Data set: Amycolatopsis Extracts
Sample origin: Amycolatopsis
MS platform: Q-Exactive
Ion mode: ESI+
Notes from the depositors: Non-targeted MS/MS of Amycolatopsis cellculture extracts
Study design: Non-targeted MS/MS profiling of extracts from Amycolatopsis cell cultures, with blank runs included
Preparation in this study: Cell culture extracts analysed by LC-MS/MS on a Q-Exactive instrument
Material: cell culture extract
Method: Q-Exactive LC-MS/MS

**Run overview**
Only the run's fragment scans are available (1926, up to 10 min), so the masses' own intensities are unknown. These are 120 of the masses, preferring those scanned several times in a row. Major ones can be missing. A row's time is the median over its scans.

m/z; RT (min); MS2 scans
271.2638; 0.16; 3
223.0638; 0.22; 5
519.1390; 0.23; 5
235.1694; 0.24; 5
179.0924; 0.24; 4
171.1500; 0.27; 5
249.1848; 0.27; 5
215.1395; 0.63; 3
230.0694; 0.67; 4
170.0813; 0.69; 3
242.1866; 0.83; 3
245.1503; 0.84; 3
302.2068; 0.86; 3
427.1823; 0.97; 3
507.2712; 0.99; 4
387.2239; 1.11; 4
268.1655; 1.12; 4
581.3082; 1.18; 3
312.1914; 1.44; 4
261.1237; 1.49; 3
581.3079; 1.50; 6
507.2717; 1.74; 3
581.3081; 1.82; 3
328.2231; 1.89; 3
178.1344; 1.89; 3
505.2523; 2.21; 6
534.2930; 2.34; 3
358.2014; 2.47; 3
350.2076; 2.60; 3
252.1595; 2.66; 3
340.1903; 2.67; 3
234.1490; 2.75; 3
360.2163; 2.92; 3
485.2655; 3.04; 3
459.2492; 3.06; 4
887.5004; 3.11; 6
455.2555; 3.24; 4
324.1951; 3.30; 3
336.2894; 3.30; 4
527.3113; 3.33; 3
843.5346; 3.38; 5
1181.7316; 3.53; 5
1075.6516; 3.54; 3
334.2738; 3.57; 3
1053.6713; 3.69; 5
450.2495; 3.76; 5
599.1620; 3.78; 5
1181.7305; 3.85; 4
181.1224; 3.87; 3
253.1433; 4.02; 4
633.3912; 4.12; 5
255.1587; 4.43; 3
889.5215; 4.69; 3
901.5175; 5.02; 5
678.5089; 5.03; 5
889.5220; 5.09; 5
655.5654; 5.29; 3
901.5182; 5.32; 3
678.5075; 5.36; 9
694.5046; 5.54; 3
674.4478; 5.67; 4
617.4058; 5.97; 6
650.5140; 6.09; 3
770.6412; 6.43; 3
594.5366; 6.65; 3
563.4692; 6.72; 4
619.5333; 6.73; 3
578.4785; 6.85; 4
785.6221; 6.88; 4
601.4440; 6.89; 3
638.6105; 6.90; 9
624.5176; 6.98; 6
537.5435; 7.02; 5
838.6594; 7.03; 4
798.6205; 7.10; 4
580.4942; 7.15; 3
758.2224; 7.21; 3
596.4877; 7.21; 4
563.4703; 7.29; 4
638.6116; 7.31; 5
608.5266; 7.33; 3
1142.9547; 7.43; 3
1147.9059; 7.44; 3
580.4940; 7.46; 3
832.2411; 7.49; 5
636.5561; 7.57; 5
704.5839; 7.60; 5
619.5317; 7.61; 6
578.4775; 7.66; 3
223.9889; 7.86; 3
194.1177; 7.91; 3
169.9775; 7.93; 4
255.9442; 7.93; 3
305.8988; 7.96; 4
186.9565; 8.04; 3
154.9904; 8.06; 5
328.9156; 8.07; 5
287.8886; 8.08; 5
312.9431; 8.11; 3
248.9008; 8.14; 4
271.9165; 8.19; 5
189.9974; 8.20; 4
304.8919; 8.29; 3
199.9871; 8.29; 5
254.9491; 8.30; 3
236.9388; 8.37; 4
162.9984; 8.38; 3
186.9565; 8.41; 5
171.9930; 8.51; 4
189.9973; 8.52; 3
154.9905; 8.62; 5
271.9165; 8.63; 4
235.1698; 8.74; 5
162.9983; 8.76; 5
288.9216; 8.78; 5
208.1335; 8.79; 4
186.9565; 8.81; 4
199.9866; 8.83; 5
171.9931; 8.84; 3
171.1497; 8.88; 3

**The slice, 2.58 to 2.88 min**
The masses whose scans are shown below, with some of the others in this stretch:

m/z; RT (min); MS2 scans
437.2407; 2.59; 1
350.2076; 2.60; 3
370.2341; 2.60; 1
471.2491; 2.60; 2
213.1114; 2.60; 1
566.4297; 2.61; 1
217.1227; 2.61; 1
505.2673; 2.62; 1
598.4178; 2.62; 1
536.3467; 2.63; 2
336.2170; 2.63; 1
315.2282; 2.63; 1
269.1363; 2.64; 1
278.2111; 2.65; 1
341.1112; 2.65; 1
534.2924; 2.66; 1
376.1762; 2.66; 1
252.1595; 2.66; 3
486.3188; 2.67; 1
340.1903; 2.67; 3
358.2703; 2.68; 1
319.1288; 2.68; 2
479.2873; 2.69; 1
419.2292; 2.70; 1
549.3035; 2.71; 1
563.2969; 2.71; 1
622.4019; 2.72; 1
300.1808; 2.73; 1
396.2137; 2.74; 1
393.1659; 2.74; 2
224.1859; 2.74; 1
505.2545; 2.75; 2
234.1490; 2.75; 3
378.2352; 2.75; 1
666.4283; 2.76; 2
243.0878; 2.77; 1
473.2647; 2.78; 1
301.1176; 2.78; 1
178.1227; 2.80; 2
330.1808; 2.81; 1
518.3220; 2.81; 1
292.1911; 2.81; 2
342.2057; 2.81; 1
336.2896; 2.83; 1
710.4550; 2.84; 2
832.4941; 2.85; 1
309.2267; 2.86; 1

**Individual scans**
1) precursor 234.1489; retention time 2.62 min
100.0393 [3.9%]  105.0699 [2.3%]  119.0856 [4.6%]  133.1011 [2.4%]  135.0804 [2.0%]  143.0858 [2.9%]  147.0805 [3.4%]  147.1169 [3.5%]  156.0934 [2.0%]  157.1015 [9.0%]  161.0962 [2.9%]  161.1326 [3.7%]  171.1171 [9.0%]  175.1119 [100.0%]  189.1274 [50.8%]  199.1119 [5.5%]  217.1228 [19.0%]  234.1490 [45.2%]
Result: The ion is C14H20NO2+. Estimated probability 0.98.
Annotated peaks: 119.0856: C9H11+ | 157.1015: C12H13+ loss of C2H7NO2 | 171.1171: C13H15+ loss of CH5NO2 | 175.1119: C12H15O+ loss of C2H5NO | 189.1274: C13H17O+ loss of CH3NO | 199.1119: C14H15O+ loss of H2O + NH3 | 217.1228: C14H17O2+ loss of NH3 | 234.1490: C14H20NO2+ precursor

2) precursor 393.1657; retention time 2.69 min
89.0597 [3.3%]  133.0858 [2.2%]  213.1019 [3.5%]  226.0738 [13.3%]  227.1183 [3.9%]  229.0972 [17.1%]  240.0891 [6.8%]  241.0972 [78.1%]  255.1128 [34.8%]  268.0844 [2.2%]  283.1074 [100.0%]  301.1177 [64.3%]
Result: Ranked ion formulas (unconfirmed): C19H25N2O7+ 0.71. The first would be C19H24N2O7 as [M+H]+. If C19H25N2O7+: assigned product ions: 301.1177 C16H17N2O4+, 283.1074 C16H15N2O3+, 255.1128 C15H15N2O2+, 241.0972 C14H13N2O2+, 229.0972 C13H13N2O2+. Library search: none.

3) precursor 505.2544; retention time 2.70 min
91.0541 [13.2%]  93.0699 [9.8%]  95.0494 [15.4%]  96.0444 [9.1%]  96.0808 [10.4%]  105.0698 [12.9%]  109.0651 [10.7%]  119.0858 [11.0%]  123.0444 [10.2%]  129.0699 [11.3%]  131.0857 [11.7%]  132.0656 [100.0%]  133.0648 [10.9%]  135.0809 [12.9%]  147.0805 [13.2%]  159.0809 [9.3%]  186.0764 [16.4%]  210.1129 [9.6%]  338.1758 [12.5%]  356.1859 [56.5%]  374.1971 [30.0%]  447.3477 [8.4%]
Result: Likely formula C26H36N2O8 ([M+H]+, ion C26H37N2O8+). Estimated probability 0.80. Likely class: Organooxygen compounds.
Annotated peaks: 91.0541: C7H7+ | 93.0699: C7H9+ | 95.0494: C6H7O+ | 96.0444: C5H6NO+ | 96.0808: C6H10N+ | 105.0698: C8H9+ | 109.0651: C7H9O+ | 119.0858: C9H11+ | 123.0444: C7H7O2+ | 129.0699: C10H9+ | 131.0857: C10H11+ | 132.0656: C5H10NO3+ | 133.0648: C9H9O+ | 135.0809: C9H11O+ | 147.0805: C10H11O+ | 159.0809: C11H11O+ | 186.0764: C8H12NO4+ | 210.1129: C11H16NO3+ | 338.1758: C21H24NO3+ | 356.1859: C21H26NO4+ | 374.1971: C21H28NO5+

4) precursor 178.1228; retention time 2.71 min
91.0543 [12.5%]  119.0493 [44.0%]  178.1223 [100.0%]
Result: The ion is C11H16NO+. Estimated probability 1.00.
Annotated peaks: 91.0543: C7H7+ loss of C4H9NO | 119.0493: C8H7O+ loss of C3H9N | 178.1223: C11H16NO+ precursor

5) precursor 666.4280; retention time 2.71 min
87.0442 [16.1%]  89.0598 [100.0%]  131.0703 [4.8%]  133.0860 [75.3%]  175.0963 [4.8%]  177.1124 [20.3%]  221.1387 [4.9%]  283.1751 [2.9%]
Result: Likely formula C29H60O15 ([M+NH4]+, ion C29H64NO15+). Estimated probability 0.83. Likely class: Organooxygen compounds.
Annotated peaks: 87.0442: C4H7O2+ | 89.0598: C4H9O2+ | 131.0703: C6H11O3+ | 133.0860: C6H13O3+ | 175.0963: C8H15O4+ | 177.1124: C8H17O4+ | 221.1387: C10H21O5+
Ranked candidates for C29H60O15 [M+NH4]+: COCCOCCOCCOCCOCCOCCOCCOCCOCCOCCOCCOCCOCCOCCO: 0.16 | OCCOCCOCCOCCOCCOCCOCCCOCCOCCOCCOCCOCCOCCOCCO (in silico): 0.06 | something else: 0.78

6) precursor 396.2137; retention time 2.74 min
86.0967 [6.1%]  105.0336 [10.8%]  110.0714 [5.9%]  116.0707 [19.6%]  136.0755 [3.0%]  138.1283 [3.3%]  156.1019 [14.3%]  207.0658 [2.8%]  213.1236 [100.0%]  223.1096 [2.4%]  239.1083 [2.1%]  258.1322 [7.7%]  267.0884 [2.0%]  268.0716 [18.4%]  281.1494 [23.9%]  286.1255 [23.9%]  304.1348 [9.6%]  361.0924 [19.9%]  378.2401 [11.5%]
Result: Likely formula C19H29N3O6 ([M+H]+, ion C19H30N3O6+). Estimated probability 0.81.
Annotated peaks: 86.0967: C5H12N+ | 105.0336: C7H5O+ | 110.0714: C5H8N3+ | 116.0707: C5H10NO2+ | 156.1019: C8H14NO2+ | 213.1236: C10H17N2O3+ | 281.1494: C14H21N2O4+
Ranked candidates for C19H29N3O6 [M+H]+: CCC=CC(=O)NC(C(=O)N1CCCC1C(=O)N1CCCC1C(=O)O)C(C)O (in silico): 0.11 | something else: 0.89

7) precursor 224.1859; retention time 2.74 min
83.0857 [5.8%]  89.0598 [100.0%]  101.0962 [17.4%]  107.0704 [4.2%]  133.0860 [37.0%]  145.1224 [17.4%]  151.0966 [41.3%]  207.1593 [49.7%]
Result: Best structure, with high confidence: Triethylene glycol monobutyl ether, CCCCOCCOCCOCCO (C10H22O4, [M+NH4]+). Estimated probability 0.96. Likely class: Organooxygen compounds.
Annotated peaks: 83.0857: C6H11+ | 89.0598: C4H9O2+ | 101.0962: C6H13O+ | 107.0704: C4H11O3+ | 145.1224: C8H17O2+ | 151.0966: C6H15O4+ loss of C4H11N | 207.1593: C10H23O4+ loss of NH3
Ranked candidates for C10H22O4 [M+NH4]+: Triethylene glycol monobutyl ether, CCCCOCCOCCOCCO: 0.96 | something else: 0.04

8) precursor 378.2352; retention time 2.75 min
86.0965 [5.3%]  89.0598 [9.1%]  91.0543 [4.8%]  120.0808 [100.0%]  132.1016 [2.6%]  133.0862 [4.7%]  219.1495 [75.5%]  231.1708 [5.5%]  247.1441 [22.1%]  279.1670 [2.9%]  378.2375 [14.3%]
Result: By mass alone: 120.0808 C8H10N+, 89.0598 C4H9O2+, 86.0965 C5H12N+. Formula: undetermined. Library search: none.

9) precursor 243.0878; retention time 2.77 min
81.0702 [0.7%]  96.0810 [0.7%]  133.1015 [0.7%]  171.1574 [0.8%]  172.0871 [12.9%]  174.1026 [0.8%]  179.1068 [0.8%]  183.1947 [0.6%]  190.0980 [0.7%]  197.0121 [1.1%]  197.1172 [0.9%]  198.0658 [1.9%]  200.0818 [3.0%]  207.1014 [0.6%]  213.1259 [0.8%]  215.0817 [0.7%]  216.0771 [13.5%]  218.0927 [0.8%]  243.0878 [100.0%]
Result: [M+H]+, C12H10N4O2, Cc1cc2nc3[nH]c(=O)[nH]c(=O)c3nc2cc1C, lumichrome [level 2]. Compound class: Pteridines and derivatives.
Annotated peaks: 172.0871: C10H10N3+ loss of C2HNO2 | 198.0658: C11H8N3O+ loss of CH3NO | 200.0818: C11H10N3O+ loss of HNCO | 216.0771: C11H10N3O2+ loss of HCN | 243.0878: C12H11N4O2+ precursor

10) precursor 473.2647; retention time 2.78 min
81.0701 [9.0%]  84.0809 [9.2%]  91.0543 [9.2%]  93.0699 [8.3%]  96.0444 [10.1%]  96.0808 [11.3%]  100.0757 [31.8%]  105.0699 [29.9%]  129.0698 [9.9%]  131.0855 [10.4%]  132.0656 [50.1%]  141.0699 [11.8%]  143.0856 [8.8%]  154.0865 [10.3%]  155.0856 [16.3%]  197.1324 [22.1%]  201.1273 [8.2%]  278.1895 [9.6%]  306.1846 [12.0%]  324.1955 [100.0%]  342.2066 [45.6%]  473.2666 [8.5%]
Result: Likely formula C26H36N2O6 ([M+H]+, ion C26H37N2O6+). Estimated probability 0.81. Likely class: Organooxygen compounds.
Annotated peaks: 81.0701: C6H9+ | 84.0809: C5H10N+ | 91.0543: C7H7+ | 93.0699: C7H9+ | 96.0444: C5H6NO+ | 96.0808: C6H10N+ | 100.0757: C5H10NO+ | 105.0699: C8H9+ | 129.0698: C10H9+ | 131.0855: C10H11+ | 132.0656: C5H10NO3+ | 141.0699: C11H9+ | 143.0856: C11H11+ | 154.0865: C8H12NO2+ | 155.0856: C12H11+ | 197.1324: C15H17+ | 201.1273: C14H17O+ | 278.1895: C20H24N+ | 306.1846: C21H24NO+ | 324.1955: C21H26NO2+ | 342.2066: C21H28NO3+ | 473.2666: C26H37N2O6+ precursor
Ranked candidates for C26H36N2O6 [M+H]+: Macrotermycin A, CC1C=CC=CC=CC=CC=CC(OC2OCC(O)C(O)C2N)C(C)(O)C=CC=CC(=O)NC1: 0.10 | Macrotermycin B, CC1C=CC=CC2C=CC3C=CC(OC4OCC(O)C(O)C4N)C4(C)OC(CC(=O)NC1)C2C34: 0.08 | something else: 0.82

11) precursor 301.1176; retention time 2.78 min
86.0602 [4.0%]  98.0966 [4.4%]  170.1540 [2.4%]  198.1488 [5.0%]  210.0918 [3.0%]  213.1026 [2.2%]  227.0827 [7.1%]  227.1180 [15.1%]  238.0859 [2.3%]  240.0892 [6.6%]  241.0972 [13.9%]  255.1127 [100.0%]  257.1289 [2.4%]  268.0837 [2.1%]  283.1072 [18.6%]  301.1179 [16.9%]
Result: Likely formula C16H16N2O4 ([M+H]+, ion C16H17N2O4+). Estimated probability 0.84.
Annotated peaks: 86.0602: C4H8NO+ | 98.0966: C6H12N+ | 227.0827: C13H11N2O2+ loss of C3H6O2 | 227.1180: C14H15N2O+ loss of C2H2O3 | 241.0972: C14H13N2O2+ loss of C2H4O2 | 255.1127: C15H15N2O2+ loss of CH2O2 | 283.1072: C16H15N2O3+ loss of H2O | 301.1179: C16H17N2O4+ precursor
Ranked candidates for C16H16N2O4 [M+H]+: C=CC1=C(C)C(=CC2=C(C)C(=CCC(=O)O)C(=O)N2)NC1=O (in silico): 0.05 | C=CC1=C(C)C(=O)NC1=CC1=C(C)C(=CCC(=O)O)C(=O)N1 (in silico): 0.05 | something else: 0.90

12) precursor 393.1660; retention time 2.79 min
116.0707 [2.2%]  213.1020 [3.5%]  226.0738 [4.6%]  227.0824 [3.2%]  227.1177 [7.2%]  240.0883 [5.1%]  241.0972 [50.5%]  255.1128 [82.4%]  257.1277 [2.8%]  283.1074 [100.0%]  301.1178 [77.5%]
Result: Ranked ion formulas (unconfirmed): C19H25N2O7+ 0.71. The first would be C19H24N2O7 as [M+H]+. If C19H25N2O7+: peaks explained: 301.1178 C16H17N2O4+, 283.1074 C16H15N2O3+, 255.1128 C15H15N2O2+, 241.0972 C14H13N2O2+, 240.0883 C11H14NO5+, 227.1177 C14H15N2O+. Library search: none.

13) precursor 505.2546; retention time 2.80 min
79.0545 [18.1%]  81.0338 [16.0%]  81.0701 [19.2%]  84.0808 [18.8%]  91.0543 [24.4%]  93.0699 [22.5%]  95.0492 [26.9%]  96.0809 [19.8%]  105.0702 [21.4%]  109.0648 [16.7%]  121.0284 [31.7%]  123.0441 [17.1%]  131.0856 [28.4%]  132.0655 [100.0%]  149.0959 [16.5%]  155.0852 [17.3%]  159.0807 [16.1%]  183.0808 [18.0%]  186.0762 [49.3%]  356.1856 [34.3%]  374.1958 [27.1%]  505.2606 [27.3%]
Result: Likely formula C26H36N2O8 ([M+H]+, ion C26H37N2O8+). Estimated probability 0.78. Likely class: Organooxygen compounds.
Annotated peaks: 79.0545: C6H7+ | 81.0338: C5H5O+ | 81.0701: C6H9+ | 84.0808: C5H10N+ | 91.0543: C7H7+ | 93.0699: C7H9+ | 95.0492: C6H7O+ | 96.0809: C6H10N+ | 105.0702: C8H9+ | 109.0648: C7H9O+ | 121.0284: C7H5O2+ | 123.0441: C7H7O2+ | 131.0856: C10H11+ | 132.0655: C5H10NO3+ | 149.0959: C10H13O+ | 155.0852: C12H11+ | 159.0807: C11H11O+ | 183.0808: C13H11O+ | 186.0762: C8H12NO4+ | 356.1856: C21H26NO4+ | 374.1958: C21H28NO5+ | 505.2606: C26H37N2O8+ precursor

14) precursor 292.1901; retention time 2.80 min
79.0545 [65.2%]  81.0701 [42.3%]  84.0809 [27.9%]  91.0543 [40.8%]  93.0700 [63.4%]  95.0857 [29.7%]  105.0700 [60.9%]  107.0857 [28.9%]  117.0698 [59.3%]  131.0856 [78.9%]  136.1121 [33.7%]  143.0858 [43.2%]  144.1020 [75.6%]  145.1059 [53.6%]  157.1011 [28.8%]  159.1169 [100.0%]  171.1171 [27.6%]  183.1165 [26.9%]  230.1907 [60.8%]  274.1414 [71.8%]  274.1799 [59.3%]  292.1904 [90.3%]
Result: The ion is C17H26NO3+. Estimated probability 1.00.
Annotated peaks: 79.0545: C6H7+ | 81.0701: C6H9+ | 84.0809: C5H10N+ | 91.0543: C7H7+ | 93.0700: C7H9+ | 95.0857: C7H11+ | 105.0700: C8H9+ | 107.0857: C8H11+ | 117.0698: C9H9+ | 131.0856: C10H11+ | 136.1121: C9H14N+ | 143.0858: C11H11+ | 144.1020: C7H14NO2+ | 157.1011: C12H13+ | 159.1169: C12H15+ | 171.1171: C13H15+ | 183.1165: C14H15+ | 230.1907: C16H24N+ loss of CH2O3 | 274.1799: C17H24NO2+ loss of H2O | 292.1904: C17H26NO3+ precursor

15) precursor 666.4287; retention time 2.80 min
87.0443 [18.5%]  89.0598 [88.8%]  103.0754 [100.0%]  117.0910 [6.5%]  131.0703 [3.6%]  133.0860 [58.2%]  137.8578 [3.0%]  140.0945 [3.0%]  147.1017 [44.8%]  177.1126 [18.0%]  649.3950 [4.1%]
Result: Likely COCCOCCOCCOCCOCCOCCOCCOCCOCCOCCOCCOCCOCCOCCO (C29H60O15, [M+NH4]+). Estimated probability 0.71.
Annotated peaks: 87.0443: C4H7O2+ | 89.0598: C4H9O2+ | 103.0754: C5H11O2+ | 117.0910: C6H13O2+ | 133.0860: C6H13O3+ | 147.1017: C7H15O3+ | 177.1126: C8H17O4+
Ranked candidates for C29H60O15 [M+NH4]+: COCCOCCOCCOCCOCCOCCOCCOCCOCCOCCOCCOCCOCCOCCO: 0.71 | something else: 0.29

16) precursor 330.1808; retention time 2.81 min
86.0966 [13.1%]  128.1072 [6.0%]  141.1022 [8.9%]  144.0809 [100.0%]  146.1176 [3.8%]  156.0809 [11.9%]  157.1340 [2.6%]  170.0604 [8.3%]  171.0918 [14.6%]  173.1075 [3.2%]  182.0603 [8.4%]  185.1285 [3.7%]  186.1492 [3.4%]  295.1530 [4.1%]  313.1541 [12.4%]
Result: Likely formula C18H23N3O3 ([M+H]+, ion C18H24N3O3+). Estimated probability 0.98. Likely class: Carboxylic acids and derivatives.
Annotated peaks: 86.0966: C5H12N+ | 128.1072: C7H14NO+ | 141.1022: C7H13N2O+ | 144.0809: C10H10N+ | 156.0809: C11H10N+ | 170.0604: C11H8NO+ | 171.0918: C11H11N2+ | 182.0603: C12H8NO+ | 313.1541: C18H21N2O3+ loss of NH3
Ranked candidates for C18H23N3O3 [M+H]+: CC(C)CC(NC(=O)C1Cc2c([nH]c3ccccc23)CN1)C(=O)O (in silico): 0.10 | CCC(C)C(NC(=O)C1Cc2c([nH]c3ccccc23)CN1)C(=O)O (in silico): 0.03 | something else: 0.87

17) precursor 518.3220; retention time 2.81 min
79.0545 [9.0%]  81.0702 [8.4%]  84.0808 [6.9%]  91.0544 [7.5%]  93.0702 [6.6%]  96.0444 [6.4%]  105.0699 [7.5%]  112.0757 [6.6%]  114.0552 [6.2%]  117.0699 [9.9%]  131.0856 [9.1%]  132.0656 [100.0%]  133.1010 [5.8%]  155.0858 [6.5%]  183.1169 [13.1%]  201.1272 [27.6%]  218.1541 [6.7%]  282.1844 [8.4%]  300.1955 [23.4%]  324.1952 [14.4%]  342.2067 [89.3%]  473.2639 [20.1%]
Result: Losses from the precursor: C2H7N to 473.2639. By mass alone: 155.0858 C12H11+, 133.1010 C10H13+, 132.0656 C5H10NO3+, 131.0856 C10H11+, 117.0699 C9H9+, 114.0552 C5H8NO2+, 105.0699 C8H9+, 93.0702 C7H9+, 91.0544 C7H7+, 84.0808 C5H10N+, 81.0702 C6H9+, 79.0545 C6H7+. Ranked ion formulas (unconfirmed): C28H44N3O6+ 0.10. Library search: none.

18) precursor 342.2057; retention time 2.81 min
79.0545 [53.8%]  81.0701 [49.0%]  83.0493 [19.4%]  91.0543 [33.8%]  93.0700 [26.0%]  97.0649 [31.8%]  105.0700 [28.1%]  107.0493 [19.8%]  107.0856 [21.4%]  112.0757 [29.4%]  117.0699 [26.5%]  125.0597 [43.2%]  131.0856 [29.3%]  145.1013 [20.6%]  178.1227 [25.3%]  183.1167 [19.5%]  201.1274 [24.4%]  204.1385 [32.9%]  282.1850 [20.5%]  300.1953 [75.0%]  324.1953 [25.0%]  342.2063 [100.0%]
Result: Ion formula probably C21H28NO3+. Estimated probability 0.80.
Annotated peaks: 79.0545: C6H7+ | 81.0701: C6H9+ | 83.0493: C5H7O+ | 91.0543: C7H7+ | 93.0700: C7H9+ | 97.0649: C6H9O+ | 105.0700: C8H9+ | 107.0493: C7H7O+ | 107.0856: C8H11+ | 112.0757: C6H10NO+ | 117.0699: C9H9+ | 125.0597: C7H9O2+ | 131.0856: C10H11+ | 145.1013: C11H13+ | 178.1227: C11H16NO+ | 183.1167: C14H15+ | 201.1274: C14H17O+ | 204.1385: C13H18NO+ | 282.1850: C19H24NO+ loss of C2H4O2 | 300.1953: C19H26NO2+ loss of C2H2O | 324.1953: C21H26NO2+ loss of H2O | 342.2063: C21H28NO3+ precursor

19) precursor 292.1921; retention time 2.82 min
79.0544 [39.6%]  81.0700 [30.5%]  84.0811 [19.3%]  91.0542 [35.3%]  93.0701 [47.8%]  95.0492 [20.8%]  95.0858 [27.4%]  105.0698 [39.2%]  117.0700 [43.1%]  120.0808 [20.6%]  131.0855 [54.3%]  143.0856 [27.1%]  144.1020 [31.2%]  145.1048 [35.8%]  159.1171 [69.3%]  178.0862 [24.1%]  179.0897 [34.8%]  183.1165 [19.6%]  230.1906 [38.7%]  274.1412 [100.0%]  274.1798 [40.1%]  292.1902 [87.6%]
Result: The ion is C17H26NO3+. Estimated probability 1.00.
Annotated peaks: 79.0544: C6H7+ | 81.0700: C6H9+ | 84.0811: C5H10N+ | 91.0542: C7H7+ | 93.0701: C7H9+ | 95.0492: C6H7O+ | 95.0858: C7H11+ | 105.0698: C8H9+ | 117.0700: C9H9+ | 120.0808: C8H10N+ | 131.0855: C10H11+ | 143.0856: C11H11+ | 144.1020: C7H14NO2+ | 159.1171: C12H15+ | 178.0862: C10H12NO2+ | 183.1165: C14H15+ | 230.1906: C16H24N+ loss of CH2O3 | 274.1798: C17H24NO2+ loss of H2O | 292.1902: C17H26NO3+ precursor

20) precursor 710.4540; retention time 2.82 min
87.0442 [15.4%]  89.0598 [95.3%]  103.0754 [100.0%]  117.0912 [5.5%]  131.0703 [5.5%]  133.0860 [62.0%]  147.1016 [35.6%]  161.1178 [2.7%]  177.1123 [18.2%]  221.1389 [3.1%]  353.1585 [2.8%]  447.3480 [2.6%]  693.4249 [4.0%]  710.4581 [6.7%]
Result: [M+NH4]+ of C31H64O16; best candidate, uncertain: COCCOCCOCCOCCOCCOCCOCCOCCOCCOCCOCCOCCOCCOCCOCCO. Estimated probability 0.62. Likely class: Organooxygen compounds.
Annotated peaks: 87.0442: C4H7O2+ | 89.0598: C4H9O2+ | 103.0754: C5H11O2+ | 117.0912: C6H13O2+ | 131.0703: C6H11O3+ | 133.0860: C6H13O3+ | 147.1016: C7H15O3+ | 177.1123: C8H17O4+ | 710.4581: C31H68NO16+ precursor
Ranked candidates for C31H64O16 [M+NH4]+: COCCOCCOCCOCCOCCOCCOCCOCCOCCOCCOCCOCCOCCOCCOCCO: 0.62 | something else: 0.38

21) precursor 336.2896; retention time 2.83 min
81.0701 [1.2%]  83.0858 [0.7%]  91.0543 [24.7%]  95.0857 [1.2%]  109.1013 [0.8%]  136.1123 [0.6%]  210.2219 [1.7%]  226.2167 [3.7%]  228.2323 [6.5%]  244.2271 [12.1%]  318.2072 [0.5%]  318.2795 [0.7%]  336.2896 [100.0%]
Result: Likely formula C21H38NO2 ([M]+, ion C21H38NO2+). Estimated probability 0.92. Likely class: Benzene and substituted derivatives.
Annotated peaks: 81.0701: C6H9+ | 91.0543: C7H7+ | 95.0857: C7H11+ | 210.2219: C14H28N+ | 226.2167: C14H28NO+ | 228.2323: C14H30NO+ | 244.2271: C14H30NO2+ loss of C7H8 | 336.2896: C21H38NO2+ precursor
Ranked candidates for C21H38NO2 [M]+: C[N+](C)(CCCCCCCCCCC(O)CO)Cc1ccccc1 (in silico): 0.18 | something else: 0.82

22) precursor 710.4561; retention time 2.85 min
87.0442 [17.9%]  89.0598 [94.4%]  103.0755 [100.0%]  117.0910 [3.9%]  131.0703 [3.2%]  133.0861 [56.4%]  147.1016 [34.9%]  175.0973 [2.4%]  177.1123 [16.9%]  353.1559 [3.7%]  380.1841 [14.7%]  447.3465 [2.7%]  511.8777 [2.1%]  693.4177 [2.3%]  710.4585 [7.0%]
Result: [M+NH4]+ of C31H64O16; best candidate, uncertain: COCCOCCOCCOCCOCCOCCOCCOCCOCCOCCOCCOCCOCCOCCOCCO. Estimated probability 0.62.
Annotated peaks: 87.0442: C4H7O2+ | 89.0598: C4H9O2+ | 103.0755: C5H11O2+ | 133.0861: C6H13O3+ | 147.1016: C7H15O3+ | 177.1123: C8H17O4+ | 710.4585: C31H68NO16+ precursor
Ranked candidates for C31H64O16 [M+NH4]+: COCCOCCOCCOCCOCCOCCOCCOCCOCCOCCOCCOCCOCCOCCOCCO: 0.62 | something else: 0.38

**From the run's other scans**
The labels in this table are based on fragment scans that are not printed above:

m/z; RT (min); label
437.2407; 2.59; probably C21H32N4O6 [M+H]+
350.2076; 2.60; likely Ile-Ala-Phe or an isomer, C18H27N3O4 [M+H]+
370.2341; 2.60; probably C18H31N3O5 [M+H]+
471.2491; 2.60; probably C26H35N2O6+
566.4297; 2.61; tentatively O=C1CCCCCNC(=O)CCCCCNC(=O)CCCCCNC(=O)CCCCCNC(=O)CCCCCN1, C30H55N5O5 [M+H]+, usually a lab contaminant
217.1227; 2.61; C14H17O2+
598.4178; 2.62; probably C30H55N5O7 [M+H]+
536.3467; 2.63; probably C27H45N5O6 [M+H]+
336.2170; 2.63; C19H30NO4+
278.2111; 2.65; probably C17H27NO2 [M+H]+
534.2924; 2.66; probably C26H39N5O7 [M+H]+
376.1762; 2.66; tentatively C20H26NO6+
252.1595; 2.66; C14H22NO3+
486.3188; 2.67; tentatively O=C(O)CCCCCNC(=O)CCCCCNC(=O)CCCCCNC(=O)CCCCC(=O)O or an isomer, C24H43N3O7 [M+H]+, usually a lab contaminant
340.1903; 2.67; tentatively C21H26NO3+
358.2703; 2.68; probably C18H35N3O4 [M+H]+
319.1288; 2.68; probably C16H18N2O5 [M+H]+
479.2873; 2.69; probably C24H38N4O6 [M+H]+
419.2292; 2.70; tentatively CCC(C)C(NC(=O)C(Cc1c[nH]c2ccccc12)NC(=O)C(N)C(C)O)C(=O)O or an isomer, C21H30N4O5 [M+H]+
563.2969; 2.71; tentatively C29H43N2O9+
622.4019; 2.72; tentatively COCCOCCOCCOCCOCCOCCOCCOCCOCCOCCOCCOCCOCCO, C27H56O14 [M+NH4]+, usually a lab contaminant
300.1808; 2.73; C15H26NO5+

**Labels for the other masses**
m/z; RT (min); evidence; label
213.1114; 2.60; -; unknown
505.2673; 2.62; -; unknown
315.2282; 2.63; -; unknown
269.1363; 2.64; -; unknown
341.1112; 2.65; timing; probably [M+Na]+ of the molecule that gives 319.1288 (C16H18N2O5)
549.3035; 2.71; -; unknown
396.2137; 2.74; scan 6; probably C19H29N3O6 [M+H]+
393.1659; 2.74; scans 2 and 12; unknown
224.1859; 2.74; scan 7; Triethylene glycol monobutyl ether, C10H22O4 [M+NH4]+, usually a lab contaminant
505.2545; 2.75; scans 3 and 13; probably C26H36N2O8 [M+H]+
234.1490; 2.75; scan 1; C14H20NO2+
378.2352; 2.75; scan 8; unknown
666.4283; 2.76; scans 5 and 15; likely COCCOCCOCCOCCOCCOCCOCCOCCOCCOCCOCCOCCOCCOCCO, C29H60O15 [M+NH4]+, usually a lab contaminant
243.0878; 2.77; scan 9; putatively lumichrome, C12H10N4O2 [M+H]+
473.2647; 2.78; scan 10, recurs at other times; probably C26H36N2O6 [M+H]+ (perhaps background, or a peak's tail)
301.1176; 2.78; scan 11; probably C16H16N2O4 [M+H]+
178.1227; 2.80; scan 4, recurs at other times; C11H16NO+ (perhaps background, or a peak's tail)
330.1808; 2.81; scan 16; probably C18H23N3O3 [M+H]+
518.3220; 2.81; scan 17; unknown
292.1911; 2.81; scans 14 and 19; C17H26NO3+
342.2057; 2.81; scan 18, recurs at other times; tentatively C21H28NO3+ (perhaps background, or a peak's tail)
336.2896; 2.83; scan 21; probably C21H38NO2 [M]+
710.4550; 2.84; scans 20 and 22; tentatively COCCOCCOCCOCCOCCOCCOCCOCCOCCOCCOCCOCCOCCOCCOCCO, C31H64O16 [M+NH4]+, usually a lab contaminant
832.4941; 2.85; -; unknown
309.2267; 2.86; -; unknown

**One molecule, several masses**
- At 2.68 min, 2 masses probably come from one molecule, C16H18N2O5: 319.1288 [M+H]+ and 341.1112 [M+Na]+.